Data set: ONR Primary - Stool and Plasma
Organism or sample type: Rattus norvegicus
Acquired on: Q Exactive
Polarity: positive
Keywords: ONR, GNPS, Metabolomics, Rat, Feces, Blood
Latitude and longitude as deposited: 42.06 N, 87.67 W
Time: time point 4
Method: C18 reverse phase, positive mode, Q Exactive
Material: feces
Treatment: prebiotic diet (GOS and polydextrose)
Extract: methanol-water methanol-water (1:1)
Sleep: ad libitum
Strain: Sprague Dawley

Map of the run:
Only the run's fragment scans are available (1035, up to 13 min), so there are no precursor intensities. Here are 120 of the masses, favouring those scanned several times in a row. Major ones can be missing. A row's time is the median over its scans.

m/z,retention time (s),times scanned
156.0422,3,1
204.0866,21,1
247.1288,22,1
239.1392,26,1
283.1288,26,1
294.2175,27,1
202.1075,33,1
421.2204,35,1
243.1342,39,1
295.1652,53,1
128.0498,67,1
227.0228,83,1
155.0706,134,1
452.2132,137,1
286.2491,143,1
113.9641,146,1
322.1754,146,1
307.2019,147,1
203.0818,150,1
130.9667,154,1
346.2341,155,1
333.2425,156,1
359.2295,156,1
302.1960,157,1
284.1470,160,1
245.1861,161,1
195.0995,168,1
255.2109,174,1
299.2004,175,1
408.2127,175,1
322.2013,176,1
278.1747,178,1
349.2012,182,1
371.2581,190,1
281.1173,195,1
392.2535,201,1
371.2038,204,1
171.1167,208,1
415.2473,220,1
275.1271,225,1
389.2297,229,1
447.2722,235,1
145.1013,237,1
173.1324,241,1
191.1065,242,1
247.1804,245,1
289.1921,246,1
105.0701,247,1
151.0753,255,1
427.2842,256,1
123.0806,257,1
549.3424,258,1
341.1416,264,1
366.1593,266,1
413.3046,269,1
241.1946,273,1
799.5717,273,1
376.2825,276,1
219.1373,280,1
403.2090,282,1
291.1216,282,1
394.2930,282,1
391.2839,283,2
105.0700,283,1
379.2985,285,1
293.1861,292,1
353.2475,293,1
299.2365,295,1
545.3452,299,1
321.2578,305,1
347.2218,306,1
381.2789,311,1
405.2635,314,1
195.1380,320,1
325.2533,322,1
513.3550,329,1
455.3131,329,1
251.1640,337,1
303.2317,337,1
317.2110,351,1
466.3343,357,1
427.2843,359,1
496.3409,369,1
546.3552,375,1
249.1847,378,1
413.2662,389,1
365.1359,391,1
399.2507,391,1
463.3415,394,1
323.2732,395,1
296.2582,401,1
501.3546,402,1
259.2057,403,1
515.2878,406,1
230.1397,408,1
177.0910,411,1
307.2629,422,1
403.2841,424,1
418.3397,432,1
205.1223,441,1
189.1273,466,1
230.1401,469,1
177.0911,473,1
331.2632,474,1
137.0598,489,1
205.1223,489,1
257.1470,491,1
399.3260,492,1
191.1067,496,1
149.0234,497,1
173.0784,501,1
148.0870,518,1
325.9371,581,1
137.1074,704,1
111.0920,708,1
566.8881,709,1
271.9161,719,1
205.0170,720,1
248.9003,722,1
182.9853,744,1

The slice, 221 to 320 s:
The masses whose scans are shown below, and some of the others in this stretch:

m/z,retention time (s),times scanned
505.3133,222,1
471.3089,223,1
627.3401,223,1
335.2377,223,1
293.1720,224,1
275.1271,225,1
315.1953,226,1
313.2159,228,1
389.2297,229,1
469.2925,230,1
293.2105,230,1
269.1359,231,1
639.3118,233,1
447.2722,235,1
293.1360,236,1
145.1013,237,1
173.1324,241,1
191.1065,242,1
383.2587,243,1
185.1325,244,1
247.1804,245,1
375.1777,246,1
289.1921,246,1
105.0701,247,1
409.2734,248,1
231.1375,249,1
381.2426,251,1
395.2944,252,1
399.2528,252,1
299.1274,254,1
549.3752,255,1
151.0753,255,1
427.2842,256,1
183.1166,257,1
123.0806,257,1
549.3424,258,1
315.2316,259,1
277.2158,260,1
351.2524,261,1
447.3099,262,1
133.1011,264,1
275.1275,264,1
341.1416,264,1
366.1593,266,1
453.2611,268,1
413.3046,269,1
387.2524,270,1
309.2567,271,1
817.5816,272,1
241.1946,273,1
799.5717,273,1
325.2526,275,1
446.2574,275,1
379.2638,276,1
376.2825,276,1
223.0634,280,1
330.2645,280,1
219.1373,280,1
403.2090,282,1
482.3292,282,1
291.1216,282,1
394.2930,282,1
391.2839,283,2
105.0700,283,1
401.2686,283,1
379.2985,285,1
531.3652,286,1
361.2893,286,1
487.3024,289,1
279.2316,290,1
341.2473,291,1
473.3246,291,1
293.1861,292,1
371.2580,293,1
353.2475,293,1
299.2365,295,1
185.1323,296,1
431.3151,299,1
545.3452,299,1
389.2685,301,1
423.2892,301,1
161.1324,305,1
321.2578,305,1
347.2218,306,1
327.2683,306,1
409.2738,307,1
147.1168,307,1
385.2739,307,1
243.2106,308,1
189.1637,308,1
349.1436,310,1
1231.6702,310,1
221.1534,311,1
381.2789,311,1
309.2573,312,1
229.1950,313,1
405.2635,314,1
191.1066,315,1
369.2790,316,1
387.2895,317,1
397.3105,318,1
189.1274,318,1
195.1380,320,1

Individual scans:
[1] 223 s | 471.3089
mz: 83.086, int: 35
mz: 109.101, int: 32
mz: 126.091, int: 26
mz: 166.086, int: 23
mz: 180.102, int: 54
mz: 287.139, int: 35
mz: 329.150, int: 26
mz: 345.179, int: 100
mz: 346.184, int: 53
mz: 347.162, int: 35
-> Low-mass fragments fit 109.101 C8H13+, 83.086 C6H11+.

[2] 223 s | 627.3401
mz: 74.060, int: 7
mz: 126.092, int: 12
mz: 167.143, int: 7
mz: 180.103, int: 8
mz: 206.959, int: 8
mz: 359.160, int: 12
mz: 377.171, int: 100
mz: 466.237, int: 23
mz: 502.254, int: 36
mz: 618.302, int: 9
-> Ion formula probably C33H47N4O8+. Estimated probability 0.63.
Assigned peaks:
m/z 502.254 C26H36N3O7+ (loss of C7H11NO)
m/z 377.171 C19H25N2O6+
m/z 359.160 C19H23N2O5+
m/z 180.103 C10H14NO2+
m/z 167.143 C11H19O+
m/z 126.092 C7H12NO+
m/z 74.060 C3H8NO+

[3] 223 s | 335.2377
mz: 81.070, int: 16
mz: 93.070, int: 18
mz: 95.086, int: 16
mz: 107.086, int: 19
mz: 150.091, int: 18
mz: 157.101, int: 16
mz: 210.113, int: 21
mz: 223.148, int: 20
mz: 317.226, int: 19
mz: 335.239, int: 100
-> Ion formula probably C24H31O+. A better scan would help confirm this. Estimated probability 0.83.
Assigned peaks:
m/z 335.239 precursor
m/z 317.226 C24H29+ (loss of H2O)
m/z 223.148 C17H19+ (loss of C7H12O)
m/z 157.101 C12H13+ (loss of C12H18O)
m/z 107.086 C8H11+
m/z 95.086 C7H11+
m/z 93.070 C7H9+
m/z 81.070 C6H9+

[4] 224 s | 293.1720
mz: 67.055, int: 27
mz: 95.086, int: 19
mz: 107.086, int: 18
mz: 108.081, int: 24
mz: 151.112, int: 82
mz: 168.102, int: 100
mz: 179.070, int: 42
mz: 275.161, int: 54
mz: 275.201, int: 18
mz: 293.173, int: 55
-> Precursor loses H2O to 275.161. Tentative formulas, best first: C12H25N2O6+, score 0.58. Top candidate: [M+H]+ of C12H24N2O6. Assuming C12H25N2O6+: fragments: 275.161 C12H23N2O5+, 179.070 C10H11O3+, 168.102 C9H14NO2+, 151.112 C10H15O+, 108.081 C7H10N+, 107.086 C8H11+, 95.086 C7H11+, 67.055 C5H7+.

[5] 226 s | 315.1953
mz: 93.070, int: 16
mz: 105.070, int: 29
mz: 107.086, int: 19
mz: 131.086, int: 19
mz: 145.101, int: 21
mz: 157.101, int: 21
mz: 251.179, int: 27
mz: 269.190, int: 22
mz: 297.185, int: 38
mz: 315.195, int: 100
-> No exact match. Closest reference: a known compound, CC1(C(=O)O)CCCC2(C)C1CCC13CC(CCC21)C1(CO)OC31 ([M+H-H2O]+ 317.2111), shifted by -2.0157 (-H2). Ion formula C20H27O3+. Treat the relationship as a lead only.
Assigned peaks:
m/z 315.195 precursor
m/z 297.185 C20H25O2+ (loss of H2O)
m/z 269.190 C19H25O+ (loss of CH2O2)
m/z 251.179 C19H23+ (loss of CH2O2 + H2O)
m/z 157.101 C12H13+ (loss of C8H14O3)
m/z 145.101 C11H13+ (loss of C9H14O3)
m/z 131.086 C10H11+ (loss of C10H16O3)
m/z 107.086 C8H11+
m/z 105.070 C8H9+
m/z 93.070 C7H9+

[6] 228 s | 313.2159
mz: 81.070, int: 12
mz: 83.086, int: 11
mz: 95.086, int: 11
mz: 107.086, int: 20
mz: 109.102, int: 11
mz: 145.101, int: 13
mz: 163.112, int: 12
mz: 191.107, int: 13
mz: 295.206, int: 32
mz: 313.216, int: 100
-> Ion C21H29O2+, likely [M+H-2H2O]+ of C21H32O4; structure open. Estimated probability 0.73.
Assigned peaks:
m/z 313.216 precursor
m/z 295.206 C21H27O+ (loss of H2O)
m/z 191.107 C12H15O2+ (loss of C9H14)
m/z 163.112 C11H15O+ (loss of C10H14O)
m/z 145.101 C11H13+ (loss of C10H16O2)
m/z 109.102 C8H13+
m/z 107.086 C8H11+
m/z 95.086 C7H11+
m/z 83.086 C6H11+
m/z 81.070 C6H9+
Structure candidates for C21H32O4 [M+H-2H2O]+, most likely first:
0.27 CC(=O)C1(O)CCC2C3CCC4CC(O)CCC4(C)C3C(=O)CC21C
0.23 Alfadolone, CC12CC(=O)C3C(CCC4CC(O)CCC43C)C1CCC2C(=O)CO
0.50 other

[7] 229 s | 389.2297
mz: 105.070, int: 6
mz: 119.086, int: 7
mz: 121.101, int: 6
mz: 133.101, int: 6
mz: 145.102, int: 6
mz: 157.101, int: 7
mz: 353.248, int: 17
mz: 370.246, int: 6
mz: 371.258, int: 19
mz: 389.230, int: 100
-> Ion formula probably C21H34NaO5+. Estimated probability 0.55.
Assigned peaks:
m/z 389.230 precursor
m/z 157.101 C12H13+
m/z 145.102 C11H13+
m/z 133.101 C10H13+
m/z 121.101 C9H13+
m/z 119.086 C9H11+
m/z 105.070 C8H9+

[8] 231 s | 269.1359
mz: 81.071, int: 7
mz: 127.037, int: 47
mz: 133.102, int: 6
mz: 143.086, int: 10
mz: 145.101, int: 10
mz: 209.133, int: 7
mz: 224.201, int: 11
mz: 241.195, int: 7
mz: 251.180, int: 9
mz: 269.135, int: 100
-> Low-mass fragments fit 145.101 C11H13+, 143.086 C11H11+, 133.102 C10H13+, 81.071 C6H9+. Tentative formulas, best first: C12H22NaO5+, score 0.08.

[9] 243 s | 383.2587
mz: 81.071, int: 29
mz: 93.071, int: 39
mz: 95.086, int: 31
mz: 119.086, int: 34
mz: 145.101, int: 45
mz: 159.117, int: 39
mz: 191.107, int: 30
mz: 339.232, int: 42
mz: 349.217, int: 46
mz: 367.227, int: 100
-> Ion formula probably C25H35O3+. Estimated probability 0.90.
Assigned peaks:
m/z 367.227 C24H31O3+ (loss of CH4)
m/z 349.217 C24H29O2+
m/z 339.232 C23H31O2+ (loss of C2H4O)
m/z 191.107 C12H15O2+ (loss of C13H20O)
m/z 159.117 C12H15+
m/z 145.101 C11H13+
m/z 119.086 C9H11+
m/z 95.086 C7H11+
m/z 93.071 C7H9+
m/z 81.071 C6H9+

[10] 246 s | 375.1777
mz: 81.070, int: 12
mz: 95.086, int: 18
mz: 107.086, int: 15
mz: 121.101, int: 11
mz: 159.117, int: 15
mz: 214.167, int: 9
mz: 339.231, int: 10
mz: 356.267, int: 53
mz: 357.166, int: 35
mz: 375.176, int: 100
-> Low-mass fragments fit 159.117 C12H15+, 121.101 C9H13+, 107.086 C8H11+, 95.086 C7H11+, 81.070 C6H9+.

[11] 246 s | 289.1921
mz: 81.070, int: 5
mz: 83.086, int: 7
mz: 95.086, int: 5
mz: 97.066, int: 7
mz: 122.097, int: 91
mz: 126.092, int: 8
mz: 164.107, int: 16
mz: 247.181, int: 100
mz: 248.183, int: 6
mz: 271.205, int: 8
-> Composition C17H25N2O2+; not identified further. Estimated probability 0.97.
Assigned peaks:
m/z 247.181 C15H23N2O+ (loss of C2H2O)
m/z 164.107 C10H14NO+ (loss of C7H11NO)
m/z 126.092 C7H12NO+ (loss of C10H13NO)
m/z 122.097 C8H12N+ (loss of C9H13NO2)
m/z 97.066 C6H9O+ (loss of C11H16N2O)
m/z 95.086 C7H11+ (loss of C10H14N2O2)
m/z 83.086 C6H11+
m/z 81.070 C6H9+

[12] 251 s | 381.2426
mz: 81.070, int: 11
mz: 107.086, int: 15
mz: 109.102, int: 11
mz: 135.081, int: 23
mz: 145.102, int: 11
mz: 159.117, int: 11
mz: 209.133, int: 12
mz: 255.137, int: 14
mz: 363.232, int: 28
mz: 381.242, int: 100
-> Ion formula probably C25H33O3+. Estimated probability 0.88.
Assigned peaks:
m/z 381.242 precursor
m/z 363.232 C25H31O2+ (loss of H2O)
m/z 255.137 C17H19O2+ (loss of C8H14O)
m/z 209.133 C16H17+ (loss of C9H16O3)
m/z 159.117 C12H15+
m/z 145.102 C11H13+
m/z 135.081 C9H11O+
m/z 109.102 C8H13+
m/z 107.086 C8H11+
m/z 81.070 C6H9+

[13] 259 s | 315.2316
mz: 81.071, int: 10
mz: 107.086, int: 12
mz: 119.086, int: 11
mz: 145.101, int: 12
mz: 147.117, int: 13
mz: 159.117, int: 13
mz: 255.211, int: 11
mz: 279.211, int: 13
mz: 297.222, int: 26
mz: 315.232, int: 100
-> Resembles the [M+H-H2O]+ spectrum of 9-acetyl-17-hydroxy-10,14-dimethyl-20-oxahexacyclo[11.9.0.0<2,10>.0<4,9>.0<14, 19>.0<19,21>]docosane (CC(=O)C12CCCCC1CC1C3CC4OC45CC(O)CCC5(C)C3CCC12C, m/z 369.2788); the precursor differs by -C4H6. That gives C21H31O2+. The formula is firmer than the structure.
Assigned peaks:
m/z 315.232 precursor
m/z 297.222 C21H29O+ (loss of H2O)
m/z 279.211 C21H27+ (loss of 2 H2O)
m/z 255.211 C19H27+ (loss of C2H4O2)
m/z 159.117 C12H15+ (loss of C9H16O2)
m/z 147.117 C11H15+ (loss of C10H16O2)
m/z 145.101 C11H13+ (loss of C10H18O2)
m/z 119.086 C9H11+ (loss of C12H20O2)
m/z 107.086 C8H11+
m/z 81.071 C6H9+

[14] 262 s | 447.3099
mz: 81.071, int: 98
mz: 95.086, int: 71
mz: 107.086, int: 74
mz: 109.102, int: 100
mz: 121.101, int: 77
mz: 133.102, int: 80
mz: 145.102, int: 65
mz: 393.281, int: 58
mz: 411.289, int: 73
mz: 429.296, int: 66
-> Level 3: related to the [M+H-H2O]+ ion of cholic acid, CC(CCC(=O)O)C1CCC2C3C(O)CC4CC(O)CCC4(C)C3CC(O)C12C, with +C3H4O (+56.0262 Da). Ion formula C27H43O5+. The formula is firmer than the structure.
Assigned peaks:
m/z 411.289 C27H39O3+ (loss of 2 H2O)
m/z 393.281 C27H37O2+ (loss of 3 H2O)
m/z 145.102 C11H13+
m/z 133.102 C10H13+
m/z 121.101 C9H13+
m/z 109.102 C8H13+
m/z 107.086 C8H11+
m/z 95.086 C7H11+
m/z 81.071 C6H9+

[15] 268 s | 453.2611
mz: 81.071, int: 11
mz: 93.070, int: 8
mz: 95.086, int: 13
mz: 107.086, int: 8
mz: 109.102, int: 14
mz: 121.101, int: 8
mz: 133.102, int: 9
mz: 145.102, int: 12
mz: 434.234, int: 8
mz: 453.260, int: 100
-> Ion formula probably C26H38NaO5+. Estimated probability 0.53.
Assigned peaks:
m/z 453.260 precursor
m/z 145.102 C11H13+
m/z 133.102 C10H13+
m/z 121.101 C9H13+
m/z 109.102 C8H13+
m/z 107.086 C8H11+
m/z 95.086 C7H11+
m/z 93.070 C7H9+
m/z 81.071 C6H9+

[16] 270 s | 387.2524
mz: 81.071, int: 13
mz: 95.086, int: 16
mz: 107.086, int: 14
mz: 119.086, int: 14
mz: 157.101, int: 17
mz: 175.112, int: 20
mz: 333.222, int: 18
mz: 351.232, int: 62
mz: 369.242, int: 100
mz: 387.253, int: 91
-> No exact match. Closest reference: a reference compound, CC(CCC(=O)O)C1CCC2C3CC(=O)C4CC(=O)CCC4(C)C3CCC12C ([M+H]+ 389.2686), shifted by -2.0157 (-H2). Formula C24H34O4, [M+H]+. The scaffold is a hypothesis.
Assigned peaks:
m/z 387.253 precursor
m/z 369.242 C24H33O3+ (loss of H2O)
m/z 351.232 C24H31O2+ (loss of 2 H2O)
m/z 333.222 C24H29O+ (loss of 3 H2O)
m/z 175.112 C12H15O+
m/z 157.101 C12H13+
m/z 119.086 C9H11+
m/z 107.086 C8H11+
m/z 95.086 C7H11+

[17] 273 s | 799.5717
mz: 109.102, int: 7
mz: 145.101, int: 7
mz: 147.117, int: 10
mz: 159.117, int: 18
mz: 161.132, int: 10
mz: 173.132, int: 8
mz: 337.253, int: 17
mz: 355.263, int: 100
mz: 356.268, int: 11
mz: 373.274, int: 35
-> Composition C48H79O9+; not identified further. Another ion of the same compound would help confirm this. Estimated probability 0.91.
Assigned peaks:
m/z 373.274 C24H37O3+
m/z 355.263 C24H35O2+
m/z 337.253 C24H33O+
m/z 161.132 C12H17+
m/z 159.117 C12H15+
m/z 147.117 C11H15+
m/z 145.101 C11H13+
m/z 109.102 C8H13+

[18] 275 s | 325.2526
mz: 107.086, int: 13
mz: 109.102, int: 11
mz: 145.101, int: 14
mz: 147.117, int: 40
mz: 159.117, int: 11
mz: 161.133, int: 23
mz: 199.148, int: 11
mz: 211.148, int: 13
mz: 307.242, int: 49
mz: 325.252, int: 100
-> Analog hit: Lithocholic acid | CC(CCC(=O)O)C1CCC2C3CCC4CC(O)CCC4(C)C3CCC12C | [M+H-2H2O]+ | delta -16.0313 | -CH4. Ion formula C23H33O+. The scaffold is a hypothesis.
Assigned peaks:
m/z 325.252 precursor
m/z 307.242 C23H31+ (loss of H2O)
m/z 211.148 C16H19+ (loss of C7H14O)
m/z 199.148 C15H19+ (loss of C8H14O)
m/z 161.133 C12H17+ (loss of C11H16O)
m/z 159.117 C12H15+ (loss of C11H18O)
m/z 147.117 C11H15+ (loss of C12H18O)
m/z 145.101 C11H13+ (loss of C12H20O)
m/z 109.102 C8H13+
m/z 107.086 C8H11+

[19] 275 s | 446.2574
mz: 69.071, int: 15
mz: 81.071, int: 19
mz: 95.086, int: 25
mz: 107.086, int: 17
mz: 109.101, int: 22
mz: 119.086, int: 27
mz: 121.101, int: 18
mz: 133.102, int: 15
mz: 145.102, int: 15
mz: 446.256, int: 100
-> Tentative formulas, best first: C22H40NO6S+, score 0.73; C25H37ClN3O2+, score 0.19. Assuming C22H40NO6S+: fragment formulas: 145.102 C11H13+, 133.102 C10H13+, 121.101 C9H13+, 119.086 C9H11+, 109.101 C8H13+, 107.086 C8H11+, 95.086 C7H11+, 81.071 C6H9+, 69.071 C5H9+.

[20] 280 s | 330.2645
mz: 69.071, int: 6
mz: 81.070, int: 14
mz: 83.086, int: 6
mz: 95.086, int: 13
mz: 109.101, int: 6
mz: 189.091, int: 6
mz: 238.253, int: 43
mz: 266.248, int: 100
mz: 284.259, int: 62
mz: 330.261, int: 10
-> Ion formula probably C18H36NO4+. Estimated probability 0.61.
Assigned peaks:
m/z 330.261 precursor
m/z 284.259 C17H34NO2+ (loss of CH2O2)
m/z 266.248 C17H32NO+ (loss of CH2O2 + H2O)
m/z 238.253 C16H32N+ (loss of C2H4O4)
m/z 109.101 C8H13+
m/z 95.086 C7H11+
m/z 83.086 C6H11+
m/z 81.070 C6H9+
m/z 69.071 C5H9+
Structure candidates for C18H35NO4 [M+H]+, most likely first:
0.44 2-aminooctadecanedioic acid, NC(CCCCCCCCCCCCCCCC(=O)O)C(=O)O
0.03 CCCCCCCCCCCCNC(CCCC(=O)O)C(=O)O
0.53 other

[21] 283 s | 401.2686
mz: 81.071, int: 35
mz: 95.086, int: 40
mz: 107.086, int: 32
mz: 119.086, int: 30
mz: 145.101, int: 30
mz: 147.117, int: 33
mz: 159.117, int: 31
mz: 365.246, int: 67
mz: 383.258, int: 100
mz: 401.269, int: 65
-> Composition C25H37O4+; not identified further. Estimated probability 0.99.
Assigned peaks:
m/z 401.269 precursor
m/z 383.258 C25H35O3+ (loss of H2O)
m/z 159.117 C12H15+
m/z 147.117 C11H15+
m/z 145.101 C11H13+
m/z 119.086 C9H11+
m/z 107.086 C8H11+
m/z 95.086 C7H11+
m/z 81.071 C6H9+

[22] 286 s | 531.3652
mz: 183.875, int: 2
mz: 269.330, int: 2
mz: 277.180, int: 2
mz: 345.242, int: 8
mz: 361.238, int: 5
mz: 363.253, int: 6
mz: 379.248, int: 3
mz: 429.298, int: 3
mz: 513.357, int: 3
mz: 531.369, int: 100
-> Ion C30H52NaO6+, likely [M+Na]+ of C30H52O6; structure open. Estimated probability 0.97.
Assigned peaks:
m/z 531.369 precursor
m/z 513.357 C30H50NaO5+ (loss of H2O)
m/z 429.298 C25H42NaO4+ (loss of C5H10O2)
m/z 361.238 C22H33O4+
m/z 277.180 C17H25O3+
Structure candidates for C30H52O6 [M+Na]+, most likely first:
0.44 CC(C)=CCCC1(C)OC(C)(C2CCC(C3(C)CCC(C4(C)CCC(C(C)(C)O)O4)O3)O2)CCC1O
0.12 CC(C)=CCCC(C)(O)C1CCC(C)(C2CCC(C3(C)CCC(C4(C)CCC(C(C)(C)O)O4)O3)O2)O1
0.07 CC(C)=CCCC(C)(O)C1CCC(C)(C2CCC(C3(C)CCC(C(C)(O)CC=CC(C)(C)O)O3)O2)O1
0.03 CC(=CCCC(C)(O)C1CCC(C2(C)CCC(C3(C)CCC(C(C)(C)O)O3)O2)O1)CCC1OC1(C)C
0.03 CC(C)C1CCC(C)(C2CCC(C)(C3CCC(C4(C)CCC(C5(C)CCC(C(C)(C)O)O5)O4)O3)O2)O1 (in silico)
0.31 other

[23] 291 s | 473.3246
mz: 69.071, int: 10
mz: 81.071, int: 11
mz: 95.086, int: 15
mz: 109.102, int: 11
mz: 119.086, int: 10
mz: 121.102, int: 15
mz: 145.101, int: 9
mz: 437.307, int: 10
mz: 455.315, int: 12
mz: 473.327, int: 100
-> Ion C27H46NaO5+, likely [M+Na]+ of C27H46O5; structure open. Estimated probability 0.94.
Assigned peaks:
m/z 473.327 precursor
m/z 455.315 C27H44NaO4+ (loss of H2O)
m/z 145.101 C11H13+
m/z 121.102 C9H13+
m/z 119.086 C9H11+
m/z 109.102 C8H13+
m/z 95.086 C7H11+
m/z 81.071 C6H9+
m/z 69.071 C5H9+

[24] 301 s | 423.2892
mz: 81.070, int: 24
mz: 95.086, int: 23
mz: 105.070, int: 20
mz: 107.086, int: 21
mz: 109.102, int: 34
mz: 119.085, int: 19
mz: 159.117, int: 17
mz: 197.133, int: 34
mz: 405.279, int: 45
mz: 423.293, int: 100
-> Composition C28H39O3+; not identified further. Estimated probability 0.99.
Assigned peaks:
m/z 423.293 precursor
m/z 405.279 C28H37O2+ (loss of H2O)
m/z 197.133 C15H17+
m/z 159.117 C12H15+
m/z 119.085 C9H11+
m/z 109.102 C8H13+
m/z 107.086 C8H11+
m/z 105.070 C8H9+
m/z 95.086 C7H11+
m/z 81.070 C6H9+

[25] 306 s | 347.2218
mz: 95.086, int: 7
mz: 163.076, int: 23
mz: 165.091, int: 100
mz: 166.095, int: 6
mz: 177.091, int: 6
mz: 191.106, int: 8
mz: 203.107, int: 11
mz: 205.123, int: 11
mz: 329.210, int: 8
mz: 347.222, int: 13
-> Composition C21H31O4+; not identified further. Estimated probability 1.00.
Assigned peaks:
m/z 347.222 precursor
m/z 205.123 C13H17O2+ (loss of C8H14O2)
m/z 203.107 C13H15O2+ (loss of C8H16O2)
m/z 177.091 C11H13O2+ (loss of C10H18O2)
m/z 165.091 C10H13O2+ (loss of C11H18O2)
m/z 163.076 C10H11O2+ (loss of C11H20O2)
m/z 95.086 C7H11+

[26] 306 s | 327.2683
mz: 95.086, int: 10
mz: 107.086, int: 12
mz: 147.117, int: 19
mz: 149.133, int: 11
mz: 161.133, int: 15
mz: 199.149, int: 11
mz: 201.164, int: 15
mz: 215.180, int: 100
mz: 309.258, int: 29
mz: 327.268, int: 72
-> Composition C23H35O+; not identified further. Estimated probability 1.00. Likely class: Steroids and steroid derivatives.
Assigned peaks:
m/z 327.268 precursor
m/z 309.258 C23H33+ (loss of H2O)
m/z 215.180 C16H23+ (loss of C7H12O)
m/z 201.164 C15H21+ (loss of C8H14O)
m/z 199.149 C15H19+ (loss of C8H16O)
m/z 161.133 C12H17+ (loss of C11H18O)
m/z 149.133 C11H17+ (loss of C12H18O)
m/z 147.117 C11H15+ (loss of C12H20O)
m/z 107.086 C8H11+
m/z 95.086 C7H11+
Structure candidates for C23H34O [M+H]+, most likely first:
0.07 C=C1C=CCC23CCC4C(CCC5CC(O)CCC54C)C2CCC13
0.06 C#CC(C)C1CCC2C3CC=C4CC(O)CCC4(C)C3CCC12C
0.03 CC1CC(O)CC2CCC3=C4CCC5CCCCC5C4=CCC3C12
0.84 other

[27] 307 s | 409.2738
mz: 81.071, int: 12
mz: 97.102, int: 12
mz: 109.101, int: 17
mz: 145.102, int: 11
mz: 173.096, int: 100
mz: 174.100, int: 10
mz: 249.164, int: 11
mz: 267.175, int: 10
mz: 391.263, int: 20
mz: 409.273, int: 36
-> Composition C27H37O3+; not identified further. Estimated probability 1.00.
Assigned peaks:
m/z 409.273 precursor
m/z 391.263 C27H35O2+ (loss of H2O)
m/z 267.175 C19H23O+ (loss of C8H14O2)
m/z 249.164 C19H21+ (loss of C8H16O3)
m/z 173.096 C12H13O+
m/z 145.102 C11H13+
m/z 109.101 C8H13+
m/z 97.102 C7H13+
m/z 81.071 C6H9+

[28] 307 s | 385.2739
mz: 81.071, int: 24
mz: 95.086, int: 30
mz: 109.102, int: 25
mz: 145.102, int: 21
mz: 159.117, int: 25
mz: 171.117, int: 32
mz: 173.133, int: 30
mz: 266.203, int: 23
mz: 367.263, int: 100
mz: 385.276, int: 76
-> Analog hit: Muricholic acid | CC(CCC(=O)O)C1CCC2C3C(O)C(O)C4CC(O)CCC4(C)C3CCC12C | [M+H-2H2O]+ | delta +12.0000 | +C. Ion formula C25H37O3+. The link is tentative.
Assigned peaks:
m/z 385.276 precursor
m/z 367.263 C25H35O2+ (loss of H2O)
m/z 266.203 C20H26+•
m/z 173.133 C13H17+
m/z 171.117 C13H15+
m/z 159.117 C12H15+
m/z 145.102 C11H13+
m/z 109.102 C8H13+
m/z 95.086 C7H11+
m/z 81.071 C6H9+

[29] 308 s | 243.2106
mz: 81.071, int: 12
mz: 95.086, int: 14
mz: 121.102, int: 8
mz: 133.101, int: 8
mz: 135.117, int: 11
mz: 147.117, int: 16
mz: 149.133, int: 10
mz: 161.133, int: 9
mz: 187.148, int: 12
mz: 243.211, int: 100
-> Composition C18H27+; not identified further. Estimated probability 1.00.
Assigned peaks:
m/z 243.211 precursor
m/z 187.148 C14H19+ (loss of C4H8)
m/z 161.133 C12H17+ (loss of C6H10)
m/z 149.133 C11H17+ (loss of C7H10)
m/z 147.117 C11H15+ (loss of C7H12)
m/z 135.117 C10H15+ (loss of C8H12)
m/z 133.101 C10H13+ (loss of C8H14)
m/z 121.102 C9H13+ (loss of C9H14)
m/z 95.086 C7H11+ (loss of C11H16)
m/z 81.071 C6H9+ (loss of C12H18)

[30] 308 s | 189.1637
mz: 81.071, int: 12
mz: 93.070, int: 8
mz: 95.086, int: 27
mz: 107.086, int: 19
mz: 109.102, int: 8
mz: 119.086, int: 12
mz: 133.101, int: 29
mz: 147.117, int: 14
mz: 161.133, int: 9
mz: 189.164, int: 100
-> Composition C14H21+; not identified further. Estimated probability 1.00.
Assigned peaks:
m/z 189.164 precursor
m/z 161.133 C12H17+ (loss of C2H4)
m/z 147.117 C11H15+ (loss of C3H6)
m/z 133.101 C10H13+ (loss of C4H8)
m/z 119.086 C9H11+ (loss of C5H10)
m/z 109.102 C8H13+ (loss of C6H8)
m/z 107.086 C8H11+ (loss of C6H10)
m/z 95.086 C7H11+ (loss of C7H10)
m/z 93.070 C7H9+ (loss of C7H12)
m/z 81.071 C6H9+ (loss of C8H12)

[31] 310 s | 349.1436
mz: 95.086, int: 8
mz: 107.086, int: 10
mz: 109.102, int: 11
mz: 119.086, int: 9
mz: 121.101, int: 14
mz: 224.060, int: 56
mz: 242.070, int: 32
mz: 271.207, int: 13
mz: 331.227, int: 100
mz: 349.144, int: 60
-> Low-mass fragments fit 121.101 C9H13+, 119.086 C9H11+, 109.102 C8H13+, 107.086 C8H11+, 95.086 C7H11+.

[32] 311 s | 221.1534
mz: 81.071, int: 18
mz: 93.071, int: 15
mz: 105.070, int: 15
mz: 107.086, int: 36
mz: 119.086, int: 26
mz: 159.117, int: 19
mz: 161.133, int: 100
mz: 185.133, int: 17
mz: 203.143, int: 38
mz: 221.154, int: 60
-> Ion C14H21O2+, likely [M+H]+ of C14H20O2; structure open. Estimated probability 0.86.
Assigned peaks:
m/z 221.154 precursor
m/z 203.143 C14H19O+ (loss of H2O)
m/z 185.133 C14H17+ (loss of 2 H2O)
m/z 161.133 C12H17+ (loss of C2H4O2)
m/z 159.117 C12H15+ (loss of C2H6O2)
m/z 119.086 C9H11+ (loss of C5H10O2)
m/z 107.086 C8H11+ (loss of C6H10O2)
m/z 105.070 C8H9+ (loss of C6H12O2)
m/z 93.071 C7H9+ (loss of C7H12O2)
m/z 81.071 C6H9+ (loss of C8H12O2)

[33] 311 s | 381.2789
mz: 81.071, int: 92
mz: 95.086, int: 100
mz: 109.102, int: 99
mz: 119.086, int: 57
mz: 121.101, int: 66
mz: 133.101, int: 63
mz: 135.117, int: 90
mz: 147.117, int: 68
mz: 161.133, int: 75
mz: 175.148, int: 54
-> Ion formula probably C26H37O2+. Estimated probability 0.76.
Assigned peaks:
m/z 175.148 C13H19+
m/z 161.133 C12H17+
m/z 147.117 C11H15+
m/z 135.117 C10H15+
m/z 133.101 C10H13+
m/z 121.101 C9H13+
m/z 119.086 C9H11+
m/z 109.102 C8H13+
m/z 95.086 C7H11+
m/z 81.071 C6H9+

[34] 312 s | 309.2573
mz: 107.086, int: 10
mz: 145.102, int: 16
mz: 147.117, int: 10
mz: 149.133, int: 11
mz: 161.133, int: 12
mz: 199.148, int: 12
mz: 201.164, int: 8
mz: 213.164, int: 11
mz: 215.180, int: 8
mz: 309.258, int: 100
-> Composition C23H33+; not identified further. Another ion of the same compound would help confirm this. Estimated probability 0.96.
Assigned peaks:
m/z 309.258 precursor
m/z 215.180 C16H23+ (loss of C7H10)
m/z 213.164 C16H21+ (loss of C7H12)
m/z 201.164 C15H21+ (loss of C8H12)
m/z 199.148 C15H19+ (loss of C8H14)
m/z 161.133 C12H17+ (loss of C11H16)
m/z 149.133 C11H17+ (loss of C12H16)
m/z 147.117 C11H15+ (loss of C12H18)
m/z 145.102 C11H13+ (loss of C12H20)
m/z 107.086 C8H11+

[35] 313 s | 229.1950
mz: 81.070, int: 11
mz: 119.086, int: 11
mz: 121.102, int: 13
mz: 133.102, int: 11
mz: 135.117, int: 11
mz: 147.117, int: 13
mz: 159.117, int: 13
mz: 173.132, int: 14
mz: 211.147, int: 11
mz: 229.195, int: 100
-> Composition C17H25+; not identified further. Estimated probability 0.99.
Assigned peaks:
m/z 229.195 precursor
m/z 173.132 C13H17+ (loss of C4H8)
m/z 159.117 C12H15+ (loss of C5H10)
m/z 147.117 C11H15+ (loss of C6H10)
m/z 135.117 C10H15+ (loss of C7H10)
m/z 133.102 C10H13+ (loss of C7H12)
m/z 121.102 C9H13+ (loss of C8H12)
m/z 119.086 C9H11+ (loss of C8H14)
m/z 81.070 C6H9+ (loss of C11H16)

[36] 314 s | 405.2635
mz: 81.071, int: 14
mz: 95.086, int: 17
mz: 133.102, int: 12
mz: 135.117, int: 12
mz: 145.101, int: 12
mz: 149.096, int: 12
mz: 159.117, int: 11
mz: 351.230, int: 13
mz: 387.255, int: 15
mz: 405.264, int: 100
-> Composition C24H37O5+; not identified further. Estimated probability 1.00.
Assigned peaks:
m/z 405.264 precursor
m/z 387.255 C24H35O4+ (loss of H2O)
m/z 159.117 C12H15+
m/z 149.096 C10H13O+
m/z 145.101 C11H13+
m/z 135.117 C10H15+
m/z 133.102 C10H13+
m/z 95.086 C7H11+
m/z 81.071 C6H9+

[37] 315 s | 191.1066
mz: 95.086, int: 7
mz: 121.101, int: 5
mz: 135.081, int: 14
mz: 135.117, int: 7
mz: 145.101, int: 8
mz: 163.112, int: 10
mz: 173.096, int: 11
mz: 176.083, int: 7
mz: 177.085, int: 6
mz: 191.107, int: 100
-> Composition C12H15O2+; not identified further. Estimated probability 1.00.
Assigned peaks:
m/z 191.107 precursor
m/z 176.083 C11H12O2+•
m/z 173.096 C12H13O+ (loss of H2O)
m/z 163.112 C11H15O+ (loss of CO)
m/z 145.101 C11H13+ (loss of CH2O2)
m/z 135.117 C10H15+ (loss of C2O2)
m/z 135.081 C9H11O+ (loss of C3H4O)
m/z 121.101 C9H13+ (loss of C3H2O2)
m/z 95.086 C7H11+ (loss of C5H4O2)

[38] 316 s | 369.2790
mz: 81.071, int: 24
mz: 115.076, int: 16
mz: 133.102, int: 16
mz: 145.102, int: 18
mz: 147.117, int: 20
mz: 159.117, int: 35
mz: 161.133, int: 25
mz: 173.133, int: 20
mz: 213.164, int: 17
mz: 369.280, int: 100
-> Composition C25H37O2+; not identified further. Estimated probability 1.00.
Assigned peaks:
m/z 369.280 precursor
m/z 213.164 C16H21+ (loss of C9H16O2)
m/z 173.133 C13H17+ (loss of C12H20O2)
m/z 161.133 C12H17+
m/z 159.117 C12H15+
m/z 147.117 C11H15+
m/z 145.102 C11H13+
m/z 133.102 C10H13+
m/z 115.076 C6H11O2+
m/z 81.071 C6H9+

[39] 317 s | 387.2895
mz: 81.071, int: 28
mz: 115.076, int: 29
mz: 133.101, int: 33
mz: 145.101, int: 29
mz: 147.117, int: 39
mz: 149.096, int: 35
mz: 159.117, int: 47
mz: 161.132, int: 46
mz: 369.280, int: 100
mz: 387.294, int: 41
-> Composition C25H39O3+; not identified further. Estimated probability 1.00.
Assigned peaks:
m/z 387.294 precursor
m/z 369.280 C25H37O2+ (loss of H2O)
m/z 161.132 C12H17+
m/z 159.117 C12H15+
m/z 149.096 C10H13O+
m/z 147.117 C11H15+
m/z 145.101 C11H13+
m/z 133.101 C10H13+
m/z 115.076 C6H11O2+
m/z 81.071 C6H9+

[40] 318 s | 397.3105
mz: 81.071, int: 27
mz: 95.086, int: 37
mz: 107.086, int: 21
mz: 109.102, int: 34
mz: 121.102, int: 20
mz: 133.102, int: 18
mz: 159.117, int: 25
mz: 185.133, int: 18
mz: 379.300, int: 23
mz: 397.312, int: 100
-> Composition C27H41O2+; not identified further. Estimated probability 1.00.
Assigned peaks:
m/z 397.312 precursor
m/z 379.300 C27H39O+ (loss of H2O)
m/z 185.133 C14H17+
m/z 159.117 C12H15+
m/z 133.102 C10H13+
m/z 121.102 C9H13+
m/z 109.102 C8H13+
m/z 107.086 C8H11+
m/z 95.086 C7H11+
m/z 81.071 C6H9+
Structure candidates, most likely first:
0.22 3beta,7alpha-Dihydroxy-5-cholestenoate, CC(CCCC(C)C1CCC2C3C(O)C=C4CC(O)CCC4(C)C3CCC12C)C(=O)O as [M+H-2H2O]+
0.04 CC(CCCC(C)C1CCC2C3C=CC4=CC(O)CCC4(C)C3CCC12C)C(=O)O as [M+H-H2O]+
0.04 3beta,4beta-dihydroxycholest-5-en-26-oate, CC(CCCC(C)C1CCC2C3CC=C4C(O)C(O)CCC4(C)C3CCC12C)C(=O)O as [M+H-2H2O]+
0.70 other

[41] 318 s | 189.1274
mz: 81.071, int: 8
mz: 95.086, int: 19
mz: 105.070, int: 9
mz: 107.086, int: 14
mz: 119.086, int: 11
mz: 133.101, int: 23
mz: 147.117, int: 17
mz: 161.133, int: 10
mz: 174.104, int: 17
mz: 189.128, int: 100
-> Composition C13H17O+; not identified further. Estimated probability 0.99.
Assigned peaks:
m/z 189.128 precursor
m/z 174.104 C12H14O+•
m/z 161.133 C12H17+ (loss of CO)
m/z 147.117 C11H15+ (loss of C2H2O)
m/z 133.101 C10H13+ (loss of C3H4O)
m/z 119.086 C9H11+ (loss of C4H6O)
m/z 107.086 C8H11+ (loss of C5H6O)
m/z 105.070 C8H9+ (loss of C5H8O)
m/z 95.086 C7H11+ (loss of C6H6O)
m/z 81.071 C6H9+ (loss of C7H8O)

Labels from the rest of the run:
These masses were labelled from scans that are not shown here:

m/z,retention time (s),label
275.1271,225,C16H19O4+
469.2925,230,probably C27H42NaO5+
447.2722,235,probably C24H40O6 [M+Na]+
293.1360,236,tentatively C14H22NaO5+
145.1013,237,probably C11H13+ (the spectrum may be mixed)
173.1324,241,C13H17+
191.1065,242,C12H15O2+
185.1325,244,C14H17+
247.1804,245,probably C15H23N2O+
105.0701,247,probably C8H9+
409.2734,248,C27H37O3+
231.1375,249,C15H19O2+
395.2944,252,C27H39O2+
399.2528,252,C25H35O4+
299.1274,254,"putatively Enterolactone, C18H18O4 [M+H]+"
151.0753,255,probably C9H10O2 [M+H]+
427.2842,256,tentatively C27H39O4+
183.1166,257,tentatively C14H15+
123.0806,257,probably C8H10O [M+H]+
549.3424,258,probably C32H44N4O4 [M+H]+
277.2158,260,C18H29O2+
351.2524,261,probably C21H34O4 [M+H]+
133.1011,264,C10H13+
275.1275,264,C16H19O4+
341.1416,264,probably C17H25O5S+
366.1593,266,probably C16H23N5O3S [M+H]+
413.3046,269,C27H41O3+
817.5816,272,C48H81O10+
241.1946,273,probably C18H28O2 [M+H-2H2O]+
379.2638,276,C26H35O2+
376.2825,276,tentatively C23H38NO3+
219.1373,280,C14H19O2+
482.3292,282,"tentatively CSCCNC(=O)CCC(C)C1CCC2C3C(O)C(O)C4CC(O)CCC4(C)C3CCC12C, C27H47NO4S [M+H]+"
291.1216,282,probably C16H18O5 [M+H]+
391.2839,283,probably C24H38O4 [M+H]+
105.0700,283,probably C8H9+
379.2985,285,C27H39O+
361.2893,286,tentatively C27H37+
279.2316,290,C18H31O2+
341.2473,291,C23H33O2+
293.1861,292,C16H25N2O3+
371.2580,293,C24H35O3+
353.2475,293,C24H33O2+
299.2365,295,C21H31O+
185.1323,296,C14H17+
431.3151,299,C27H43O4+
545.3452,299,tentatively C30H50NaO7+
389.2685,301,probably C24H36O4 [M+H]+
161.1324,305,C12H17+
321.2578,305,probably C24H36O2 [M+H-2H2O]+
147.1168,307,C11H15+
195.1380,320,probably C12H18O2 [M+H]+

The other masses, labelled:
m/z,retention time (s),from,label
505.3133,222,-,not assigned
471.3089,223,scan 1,not assigned
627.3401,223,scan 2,tentatively C33H47N4O8+
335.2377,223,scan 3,tentatively C24H31O+
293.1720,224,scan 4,not assigned
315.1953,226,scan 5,C20H27O3+
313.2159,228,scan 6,probably C21H32O4 [M+H-2H2O]+
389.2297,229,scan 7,tentatively C21H34NaO5+
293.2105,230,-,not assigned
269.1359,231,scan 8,not assigned
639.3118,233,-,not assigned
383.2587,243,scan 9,tentatively C25H35O3+
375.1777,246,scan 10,not assigned
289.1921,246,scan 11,C17H25N2O2+
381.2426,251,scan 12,tentatively C25H33O3+
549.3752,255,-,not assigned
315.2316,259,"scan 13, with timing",probably [M+H-2H2O]+ of the molecule that gives 351.2524 (C21H34O4)
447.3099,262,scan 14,C27H43O5+
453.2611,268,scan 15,tentatively C26H38NaO5+
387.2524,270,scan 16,probably C24H34O4 [M+H]+
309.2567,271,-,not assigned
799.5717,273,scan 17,probably C48H79O9+
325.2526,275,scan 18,C23H33O+
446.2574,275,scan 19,not assigned
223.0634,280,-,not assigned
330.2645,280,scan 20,tentatively C18H36NO4+
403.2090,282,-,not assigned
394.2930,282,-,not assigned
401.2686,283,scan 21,C25H37O4+
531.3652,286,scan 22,probably C30H52O6 [M+Na]+
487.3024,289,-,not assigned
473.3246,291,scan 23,probably C27H46O5 [M+Na]+
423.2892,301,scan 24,C28H39O3+
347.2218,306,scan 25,C21H31O4+
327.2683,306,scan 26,C23H35O+
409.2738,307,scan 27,C27H37O3+
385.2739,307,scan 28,C25H37O3+
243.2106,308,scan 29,C18H27+
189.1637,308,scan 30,C14H21+
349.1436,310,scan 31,not assigned
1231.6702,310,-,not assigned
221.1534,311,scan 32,probably C14H20O2 [M+H]+
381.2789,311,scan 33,tentatively C26H37O2+
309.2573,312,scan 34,probably C23H33+
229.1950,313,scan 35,C17H25+
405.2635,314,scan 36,C24H37O5+
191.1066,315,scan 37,C12H15O2+
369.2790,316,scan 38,C25H37O2+
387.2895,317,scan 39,C25H39O3+
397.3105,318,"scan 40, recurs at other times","C27H41O2+ (perhaps background, or a peak's tail)"
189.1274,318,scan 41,C13H17O+

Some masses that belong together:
- At 261 s, 2 masses probably come from one molecule, C21H34O4: 351.2524 [M+H]+ and 315.2316 [M+H-2H2O]+.